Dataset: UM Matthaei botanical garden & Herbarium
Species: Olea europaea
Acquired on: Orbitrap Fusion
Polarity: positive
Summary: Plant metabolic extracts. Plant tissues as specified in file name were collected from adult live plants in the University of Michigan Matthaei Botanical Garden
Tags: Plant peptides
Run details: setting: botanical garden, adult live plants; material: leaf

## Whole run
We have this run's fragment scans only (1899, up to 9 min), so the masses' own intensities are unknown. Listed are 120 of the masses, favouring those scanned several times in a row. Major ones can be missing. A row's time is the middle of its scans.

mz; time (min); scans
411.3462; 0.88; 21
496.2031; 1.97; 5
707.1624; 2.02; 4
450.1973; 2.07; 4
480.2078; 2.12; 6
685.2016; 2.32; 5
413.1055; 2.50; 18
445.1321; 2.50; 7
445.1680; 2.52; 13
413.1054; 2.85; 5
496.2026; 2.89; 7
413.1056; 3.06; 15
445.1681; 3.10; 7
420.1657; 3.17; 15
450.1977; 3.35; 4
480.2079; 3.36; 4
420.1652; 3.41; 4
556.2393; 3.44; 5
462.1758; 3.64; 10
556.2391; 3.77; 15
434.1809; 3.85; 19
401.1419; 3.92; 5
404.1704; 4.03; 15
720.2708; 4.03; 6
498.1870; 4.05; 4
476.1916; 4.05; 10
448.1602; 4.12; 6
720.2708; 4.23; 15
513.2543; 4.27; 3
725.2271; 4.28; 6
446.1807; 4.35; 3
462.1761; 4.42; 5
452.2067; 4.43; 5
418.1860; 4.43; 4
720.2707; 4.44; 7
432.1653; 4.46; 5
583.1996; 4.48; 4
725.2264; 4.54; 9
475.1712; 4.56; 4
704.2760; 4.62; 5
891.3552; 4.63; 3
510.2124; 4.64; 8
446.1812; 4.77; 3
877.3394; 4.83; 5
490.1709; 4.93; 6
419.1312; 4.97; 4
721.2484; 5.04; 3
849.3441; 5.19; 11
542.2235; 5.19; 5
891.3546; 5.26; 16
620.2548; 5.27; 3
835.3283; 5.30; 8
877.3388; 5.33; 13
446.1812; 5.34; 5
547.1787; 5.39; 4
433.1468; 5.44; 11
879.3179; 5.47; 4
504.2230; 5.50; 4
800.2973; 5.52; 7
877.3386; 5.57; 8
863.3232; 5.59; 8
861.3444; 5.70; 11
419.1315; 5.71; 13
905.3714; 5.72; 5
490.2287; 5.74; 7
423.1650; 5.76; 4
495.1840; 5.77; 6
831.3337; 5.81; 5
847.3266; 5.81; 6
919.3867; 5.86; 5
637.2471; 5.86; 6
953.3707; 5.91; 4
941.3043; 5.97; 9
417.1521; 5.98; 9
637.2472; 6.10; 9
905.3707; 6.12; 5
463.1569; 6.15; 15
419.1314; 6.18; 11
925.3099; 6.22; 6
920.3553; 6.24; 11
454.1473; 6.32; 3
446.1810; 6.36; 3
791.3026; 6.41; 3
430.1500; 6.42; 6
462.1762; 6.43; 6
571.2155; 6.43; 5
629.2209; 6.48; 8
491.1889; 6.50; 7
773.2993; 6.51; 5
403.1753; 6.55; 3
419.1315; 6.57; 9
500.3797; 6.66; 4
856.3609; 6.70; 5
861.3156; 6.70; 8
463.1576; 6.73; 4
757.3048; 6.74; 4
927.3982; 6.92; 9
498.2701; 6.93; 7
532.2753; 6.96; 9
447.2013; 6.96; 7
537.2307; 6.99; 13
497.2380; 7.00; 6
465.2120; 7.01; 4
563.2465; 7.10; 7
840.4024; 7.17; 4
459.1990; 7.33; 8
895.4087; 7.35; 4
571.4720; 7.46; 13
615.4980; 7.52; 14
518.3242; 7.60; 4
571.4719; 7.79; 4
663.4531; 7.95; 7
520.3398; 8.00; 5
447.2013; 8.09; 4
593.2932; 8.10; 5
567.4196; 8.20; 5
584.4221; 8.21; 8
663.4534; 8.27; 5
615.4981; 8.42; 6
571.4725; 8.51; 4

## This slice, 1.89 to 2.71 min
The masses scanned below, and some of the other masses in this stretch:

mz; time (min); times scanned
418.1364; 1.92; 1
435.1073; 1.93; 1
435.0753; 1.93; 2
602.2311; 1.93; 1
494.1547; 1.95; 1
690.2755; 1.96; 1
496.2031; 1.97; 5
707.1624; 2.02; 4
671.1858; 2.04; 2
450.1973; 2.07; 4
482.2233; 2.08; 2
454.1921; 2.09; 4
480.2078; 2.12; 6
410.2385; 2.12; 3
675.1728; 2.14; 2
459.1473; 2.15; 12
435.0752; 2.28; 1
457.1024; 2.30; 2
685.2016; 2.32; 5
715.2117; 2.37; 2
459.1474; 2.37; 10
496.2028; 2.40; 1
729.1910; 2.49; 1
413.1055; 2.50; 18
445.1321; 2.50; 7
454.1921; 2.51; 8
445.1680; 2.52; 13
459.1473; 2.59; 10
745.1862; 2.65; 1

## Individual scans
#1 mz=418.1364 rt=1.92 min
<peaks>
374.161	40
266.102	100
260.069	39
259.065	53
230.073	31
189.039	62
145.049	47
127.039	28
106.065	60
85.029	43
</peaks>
Small ions: 145.049 C6H9O4+, 127.039 C6H7O3+, 106.065 C7H8N+.

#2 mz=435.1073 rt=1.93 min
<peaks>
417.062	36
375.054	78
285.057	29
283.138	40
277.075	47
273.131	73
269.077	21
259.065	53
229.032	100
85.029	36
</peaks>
Small ions: 85.029 C4H5O2+.

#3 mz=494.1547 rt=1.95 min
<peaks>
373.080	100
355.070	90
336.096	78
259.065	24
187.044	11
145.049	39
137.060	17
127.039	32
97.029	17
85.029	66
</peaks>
Small ions: 145.049 C6H9O4+, 127.039 C6H7O3+, 97.029 C5H5O2+.

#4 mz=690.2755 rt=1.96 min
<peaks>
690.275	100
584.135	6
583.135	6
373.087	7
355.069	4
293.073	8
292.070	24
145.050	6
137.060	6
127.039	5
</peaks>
Small ions: 145.050 C6H9O4+, 127.039 C6H7O3+.

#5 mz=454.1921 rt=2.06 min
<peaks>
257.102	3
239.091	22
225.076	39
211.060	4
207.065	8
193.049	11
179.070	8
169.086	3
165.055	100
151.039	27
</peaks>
Peaks explained: 225.076 C11H13O5+, 165.055 C9H9O3+, 151.039 C8H7O3+. Ion C18H32NO12+, likely [M+NH4]+ of C18H28O12; structure open. Confidence 0.99.
Candidates for C18H28O12 [M+NH4]+, with the chance of each: Alpigenoside, COC(=O)CC1C(C(=O)OC)=COC(OC2OC(CO)C(O)C(O)C2O)C1C(C)O: 0.15; COC1OC(OC2OC(CO)C(O)C(O)C2O)C2C(=C1OC(C)=O)CC(O)C2(C)O: 0.07; none of these: 0.78

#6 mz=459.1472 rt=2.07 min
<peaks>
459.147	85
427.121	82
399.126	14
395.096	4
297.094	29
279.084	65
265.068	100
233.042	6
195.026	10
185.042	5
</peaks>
Fragment formulas: 427.121 C17H24NaO11+, 279.084 C12H16NaO6+, 265.068 C11H14NaO6+. Ion C18H28NaO12+, likely [M+Na]+ of C18H28O12; structure open. Confidence 0.99. Class: Prenol lipids.

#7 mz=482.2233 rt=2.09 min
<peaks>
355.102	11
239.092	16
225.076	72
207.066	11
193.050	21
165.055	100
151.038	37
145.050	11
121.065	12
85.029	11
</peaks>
Fragments: 225.076 C11H13O5+, 193.050 C10H9O4+, 165.055 C9H9O3+, 151.038 C8H7O3+. Ion C20H36NO12+, likely [M+NH4]+ of C20H32O12; structure open. Confidence 0.98.

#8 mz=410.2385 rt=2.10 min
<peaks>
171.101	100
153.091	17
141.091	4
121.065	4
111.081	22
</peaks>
Ranked ion formulas (unconfirmed): C18H36NO9+, score 0.86. Top candidate: [M+NH4]+ of C18H32O9. Assuming C18H36NO9+: fragments: 171.101 C9H15O3+, 153.091 C9H13O2+, 111.081 C7H11O+.

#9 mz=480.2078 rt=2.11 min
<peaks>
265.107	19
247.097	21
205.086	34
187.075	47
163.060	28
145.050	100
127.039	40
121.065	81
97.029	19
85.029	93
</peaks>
Assigned ions: 205.086 C12H13O3+, 187.075 C12H11O2+, 145.050 C6H9O4+, 127.039 C6H7O3+, 121.065 C8H9O+, 85.029 C4H5O2+. [M+NH4]+ of C20H30O12; a weak lead is OCC1OC(OCCc2ccc(OC3OC(CO)C(O)C(O)C3O)cc2)C(O)C(O)C1O or something close to it. Confidence 0.51.

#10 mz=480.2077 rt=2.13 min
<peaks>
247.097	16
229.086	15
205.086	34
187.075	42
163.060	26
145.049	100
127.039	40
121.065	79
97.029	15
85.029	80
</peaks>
[M+NH4]+ of C20H30O12; a weak lead is OCC1OC(OCCc2ccc(OC3OC(CO)C(O)C(O)C3O)cc2)C(O)C(O)C1O or something close to it. Confidence 0.51.

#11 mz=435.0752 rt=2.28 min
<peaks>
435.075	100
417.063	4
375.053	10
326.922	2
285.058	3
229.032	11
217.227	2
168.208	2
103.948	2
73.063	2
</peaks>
Assigned product ions: 375.053 C12H16NaO12+, 229.032 C7H10NaO7+. Tentative composition C14H20NaO14+. Confidence 0.83.

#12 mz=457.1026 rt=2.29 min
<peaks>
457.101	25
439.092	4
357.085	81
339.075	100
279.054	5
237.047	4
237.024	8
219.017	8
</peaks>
Best formula C15H14F2N8O7 as [M+H]+; not identified further.

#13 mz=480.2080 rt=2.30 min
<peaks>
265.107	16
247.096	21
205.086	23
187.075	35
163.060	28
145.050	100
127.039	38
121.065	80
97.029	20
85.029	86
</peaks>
Assigned ions: 145.050 C6H9O4+, 121.065 C8H9O+, 85.029 C4H5O2+. [M+NH4]+ of C20H30O12; a weak lead is OCC1OC(OCCc2ccc(OC3OC(CO)C(O)C(O)C3O)cc2)C(O)C(O)C1O or something close to it. Confidence 0.51.

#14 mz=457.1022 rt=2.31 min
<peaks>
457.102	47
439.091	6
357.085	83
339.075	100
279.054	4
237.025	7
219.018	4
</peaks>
Ranked ion formulas (unconfirmed): C17H21N4O9S+, score 0.53. Top candidate: [M+H]+ of C17H20N4O9S.

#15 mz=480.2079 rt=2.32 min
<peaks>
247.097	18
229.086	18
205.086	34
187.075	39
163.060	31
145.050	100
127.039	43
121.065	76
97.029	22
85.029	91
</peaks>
Assigned product ions: 145.050 C6H9O4+, 127.039 C6H7O3+, 121.065 C8H9O+, 85.029 C4H5O2+. [M+NH4]+ of C20H30O12; a weak lead is OCC1OC(OCCc2ccc(OC3OC(CO)C(O)C(O)C3O)cc2)C(O)C(O)C1O or something close to it. Confidence 0.51.

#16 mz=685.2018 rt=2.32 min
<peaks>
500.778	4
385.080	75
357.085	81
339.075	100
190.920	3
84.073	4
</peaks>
Ranked ion formulas (unconfirmed): C33H39ClNaO12+, score 0.10.

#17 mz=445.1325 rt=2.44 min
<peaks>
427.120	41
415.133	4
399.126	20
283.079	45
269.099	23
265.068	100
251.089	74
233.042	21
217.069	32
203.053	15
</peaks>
Ion C17H26NaO12+, likely [M+Na]+ of C17H26O12; structure open. Confidence 0.96.

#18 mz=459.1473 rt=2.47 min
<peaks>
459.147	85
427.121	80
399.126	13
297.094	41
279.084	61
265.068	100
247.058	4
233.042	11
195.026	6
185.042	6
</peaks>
Assigned product ions: 427.121 C17H24NaO11+, 297.094 C12H18NaO7+, 279.084 C12H16NaO6+, 265.068 C11H14NaO6+. Ion C18H28NaO12+, likely [M+Na]+ of C18H28O12; structure open. Confidence 0.99.

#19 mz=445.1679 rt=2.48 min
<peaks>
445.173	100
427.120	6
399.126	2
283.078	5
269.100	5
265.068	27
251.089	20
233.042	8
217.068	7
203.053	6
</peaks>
Unassigned.

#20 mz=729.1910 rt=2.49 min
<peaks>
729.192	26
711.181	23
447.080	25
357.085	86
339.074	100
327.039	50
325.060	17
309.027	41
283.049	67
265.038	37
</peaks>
Assigned product ions: 711.181 C23H34F3N4O18+, 265.038 C7H7F2N4O5+. Ion C23H36F3N4O19+; neutral C23H35F3N4O19, RDBE 7; structure open.

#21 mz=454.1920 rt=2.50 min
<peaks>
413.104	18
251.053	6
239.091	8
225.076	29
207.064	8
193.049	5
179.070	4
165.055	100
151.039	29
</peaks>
Fragment formulas: 239.091 C12H15O5+, 225.076 C11H13O5+, 207.064 C11H11O4+, 193.049 C10H9O4+, 165.055 C9H9O3+, 151.039 C8H7O3+. Ion C18H32NO12+, likely [M+NH4]+ of C18H28O12; structure open. Confidence 0.98.
Candidates for C18H28O12 [M+NH4]+, with the chance of each: Alpigenoside, COC(=O)CC1C(C(=O)OC)=COC(OC2OC(CO)C(O)C(O)C2O)C1C(C)O: 0.15; COC1OC(OC2OC(CO)C(O)C(O)C2O)C2C(=C1OC(C)=O)CC(O)C2(C)O: 0.07; none of these: 0.78

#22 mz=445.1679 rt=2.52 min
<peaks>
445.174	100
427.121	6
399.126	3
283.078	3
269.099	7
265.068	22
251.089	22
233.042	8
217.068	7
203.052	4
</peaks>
Mass differences fit C2H6O to 399.126.

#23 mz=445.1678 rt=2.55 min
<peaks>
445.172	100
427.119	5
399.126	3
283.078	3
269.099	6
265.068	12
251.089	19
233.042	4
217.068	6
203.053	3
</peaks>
Mass differences fit C2H6O to 399.126.

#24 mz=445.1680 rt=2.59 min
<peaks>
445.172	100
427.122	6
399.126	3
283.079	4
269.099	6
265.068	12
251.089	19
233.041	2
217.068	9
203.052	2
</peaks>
Ranked ion formulas (unconfirmed): C18H30NaO11+, score 0.60; C24H29O6S+, score 0.30. Top candidate: [M+Na]+ of C18H30O11. Assuming C18H30NaO11+: assigned product ions: 265.068 C11H14NaO6+, 251.089 C11H16NaO5+. Mass differences fit C2H6O to 399.126.

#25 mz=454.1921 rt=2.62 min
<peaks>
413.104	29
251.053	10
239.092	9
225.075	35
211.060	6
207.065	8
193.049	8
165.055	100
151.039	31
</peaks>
Ion C18H32NO12+, likely [M+NH4]+ of C18H28O12; structure open. Confidence 0.98.
Candidates for C18H28O12 [M+NH4]+, with the chance of each: Alpigenoside, COC(=O)CC1C(C(=O)OC)=COC(OC2OC(CO)C(O)C(O)C2O)C1C(C)O: 0.15; COC1OC(OC2OC(CO)C(O)C(O)C2O)C2C(=C1OC(C)=O)CC(O)C2(C)O: 0.07; none of these: 0.78

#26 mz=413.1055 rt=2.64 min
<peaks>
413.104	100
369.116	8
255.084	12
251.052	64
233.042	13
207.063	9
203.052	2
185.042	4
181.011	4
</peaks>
Level 2: Secologanoside 7-methyl ester | C16H22O11 | [M+Na]+ | C=CC1C(OC2OC(CO)C(O)C(O)C2O)OC=C(C(=O)O)C1CC(=O)O Regioisomers cannot be ruled out by MS2.

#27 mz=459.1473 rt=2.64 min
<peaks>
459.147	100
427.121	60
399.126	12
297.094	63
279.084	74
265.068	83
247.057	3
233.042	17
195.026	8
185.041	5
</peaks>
Fragments: 427.121 C17H24NaO11+, 399.126 C16H24NaO10+, 297.094 C12H18NaO7+, 279.084 C12H16NaO6+, 265.068 C11H14NaO6+, 233.042 C10H10NaO5+. Ion C18H28NaO12+, likely [M+Na]+ of C18H28O12; structure open. Confidence 0.99.

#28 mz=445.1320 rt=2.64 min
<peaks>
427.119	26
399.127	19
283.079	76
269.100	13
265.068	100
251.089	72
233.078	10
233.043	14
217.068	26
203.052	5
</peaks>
Fragment formulas: 283.079 C11H16NaO7+, 265.068 C11H14NaO6+, 251.089 C11H16NaO5+. Ion C17H26NaO12+, likely [M+Na]+ of C17H26O12; structure open. Confidence 0.96.

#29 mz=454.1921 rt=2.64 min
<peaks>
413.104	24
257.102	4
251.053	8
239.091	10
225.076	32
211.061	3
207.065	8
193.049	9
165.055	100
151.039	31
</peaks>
Fragments: 225.076 C11H13O5+, 165.055 C9H9O3+. Ion C18H32NO12+, likely [M+NH4]+ of C18H28O12; structure open. Confidence 0.99.
Candidates for C18H28O12 [M+NH4]+, with the chance of each: Alpigenoside, COC(=O)CC1C(C(=O)OC)=COC(OC2OC(CO)C(O)C(O)C2O)C1C(C)O: 0.15; COC1OC(OC2OC(CO)C(O)C(O)C2O)C2C(=C1OC(C)=O)CC(O)C2(C)O: 0.07; none of these: 0.78

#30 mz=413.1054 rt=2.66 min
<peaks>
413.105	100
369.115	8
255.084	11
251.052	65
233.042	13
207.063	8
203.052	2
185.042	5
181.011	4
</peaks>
Losses: CO2 (carbon dioxide) to 369.115, C6H10O5 (an anhydrohexose) to 251.052, C6H12O6 (a hexose) to 233.042. Putatively Secologanoside 7-methyl ester (C16H22O11, [M+Na]+): C=CC1C(OC2OC(CO)C(O)C(O)C2O)OC=C(C(=O)O)C1CC(=O)O Regioisomers cannot be ruled out by MS2.

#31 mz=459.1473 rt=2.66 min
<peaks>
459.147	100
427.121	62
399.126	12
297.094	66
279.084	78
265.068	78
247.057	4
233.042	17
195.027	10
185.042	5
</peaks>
Peaks explained: 427.121 C17H24NaO11+, 399.126 C16H24NaO10+, 297.094 C12H18NaO7+, 279.084 C12H16NaO6+, 265.068 C11H14NaO6+, 233.042 C10H10NaO5+. Ion C18H28NaO12+, likely [M+Na]+ of C18H28O12; structure open. Confidence 0.99. Class: Prenol lipids.

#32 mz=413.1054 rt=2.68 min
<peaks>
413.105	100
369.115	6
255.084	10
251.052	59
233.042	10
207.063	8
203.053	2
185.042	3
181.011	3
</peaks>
Losses: CO2 (carbon dioxide) to 369.115, C6H10O5 (an anhydrohexose) to 251.052, C6H12O6 (a hexose) to 233.042. Neutral formula C16H22O11 ([M+Na]+); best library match Secologanoside 7-methyl ester, SMILES C=CC1C(OC2OC(CO)C(O)C(O)C2O)OC=C(C(=O)O)C1CC(=O)O. A positional isomer or stereoisomer could give the same spectrum.

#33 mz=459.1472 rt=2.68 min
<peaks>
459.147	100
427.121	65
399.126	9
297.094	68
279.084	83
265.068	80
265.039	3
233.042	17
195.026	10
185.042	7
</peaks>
Assigned product ions: 427.121 C17H24NaO11+, 297.094 C12H18NaO7+, 279.084 C12H16NaO6+, 265.068 C11H14NaO6+, 233.042 C10H10NaO5+, 195.026 C7H8NaO5+. Ion C18H28NaO12+, likely [M+Na]+ of C18H28O12; structure open. Confidence 0.99.

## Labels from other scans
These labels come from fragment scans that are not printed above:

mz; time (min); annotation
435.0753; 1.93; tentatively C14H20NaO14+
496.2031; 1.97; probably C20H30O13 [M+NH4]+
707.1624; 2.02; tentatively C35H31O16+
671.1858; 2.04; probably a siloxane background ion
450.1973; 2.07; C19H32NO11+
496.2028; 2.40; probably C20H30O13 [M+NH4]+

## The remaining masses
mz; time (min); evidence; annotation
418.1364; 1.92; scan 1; unknown
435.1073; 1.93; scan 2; unknown
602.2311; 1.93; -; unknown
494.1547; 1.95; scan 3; unknown
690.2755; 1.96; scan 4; unknown
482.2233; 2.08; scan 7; probably C20H32O12 [M+NH4]+
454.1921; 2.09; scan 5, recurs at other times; probably C18H28O12 [M+NH4]+ (perhaps background, or a peak's tail)
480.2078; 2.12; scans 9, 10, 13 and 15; tentatively OCC1OC(OCCc2ccc(OC3OC(CO)C(O)C(O)C3O)cc2)C(O)C(O)C1O or an isomer, C20H30O12 [M+NH4]+
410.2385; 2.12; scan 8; unknown
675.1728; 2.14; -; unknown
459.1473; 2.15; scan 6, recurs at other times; probably C18H28O12 [M+Na]+ (perhaps background, or a peak's tail)
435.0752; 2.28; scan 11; tentatively C14H20NaO14+
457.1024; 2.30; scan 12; probably C15H14F2N8O7 [M+H]+
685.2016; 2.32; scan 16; unknown
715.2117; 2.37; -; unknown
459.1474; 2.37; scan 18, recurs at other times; probably C18H28O12 [M+Na]+ (perhaps background, or a peak's tail)
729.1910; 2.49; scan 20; C23H36F3N4O19+
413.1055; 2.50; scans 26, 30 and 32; putatively Secologanoside 7-methyl ester or an isomer, C16H22O11 [M+Na]+
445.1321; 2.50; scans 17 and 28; probably C17H26O12 [M+Na]+
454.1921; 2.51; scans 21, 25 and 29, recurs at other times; probably C18H28O12 [M+NH4]+ (perhaps background, or a peak's tail)
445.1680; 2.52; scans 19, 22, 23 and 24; unknown
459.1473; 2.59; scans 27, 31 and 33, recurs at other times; probably C18H28O12 [M+Na]+ (perhaps background, or a peak's tail)
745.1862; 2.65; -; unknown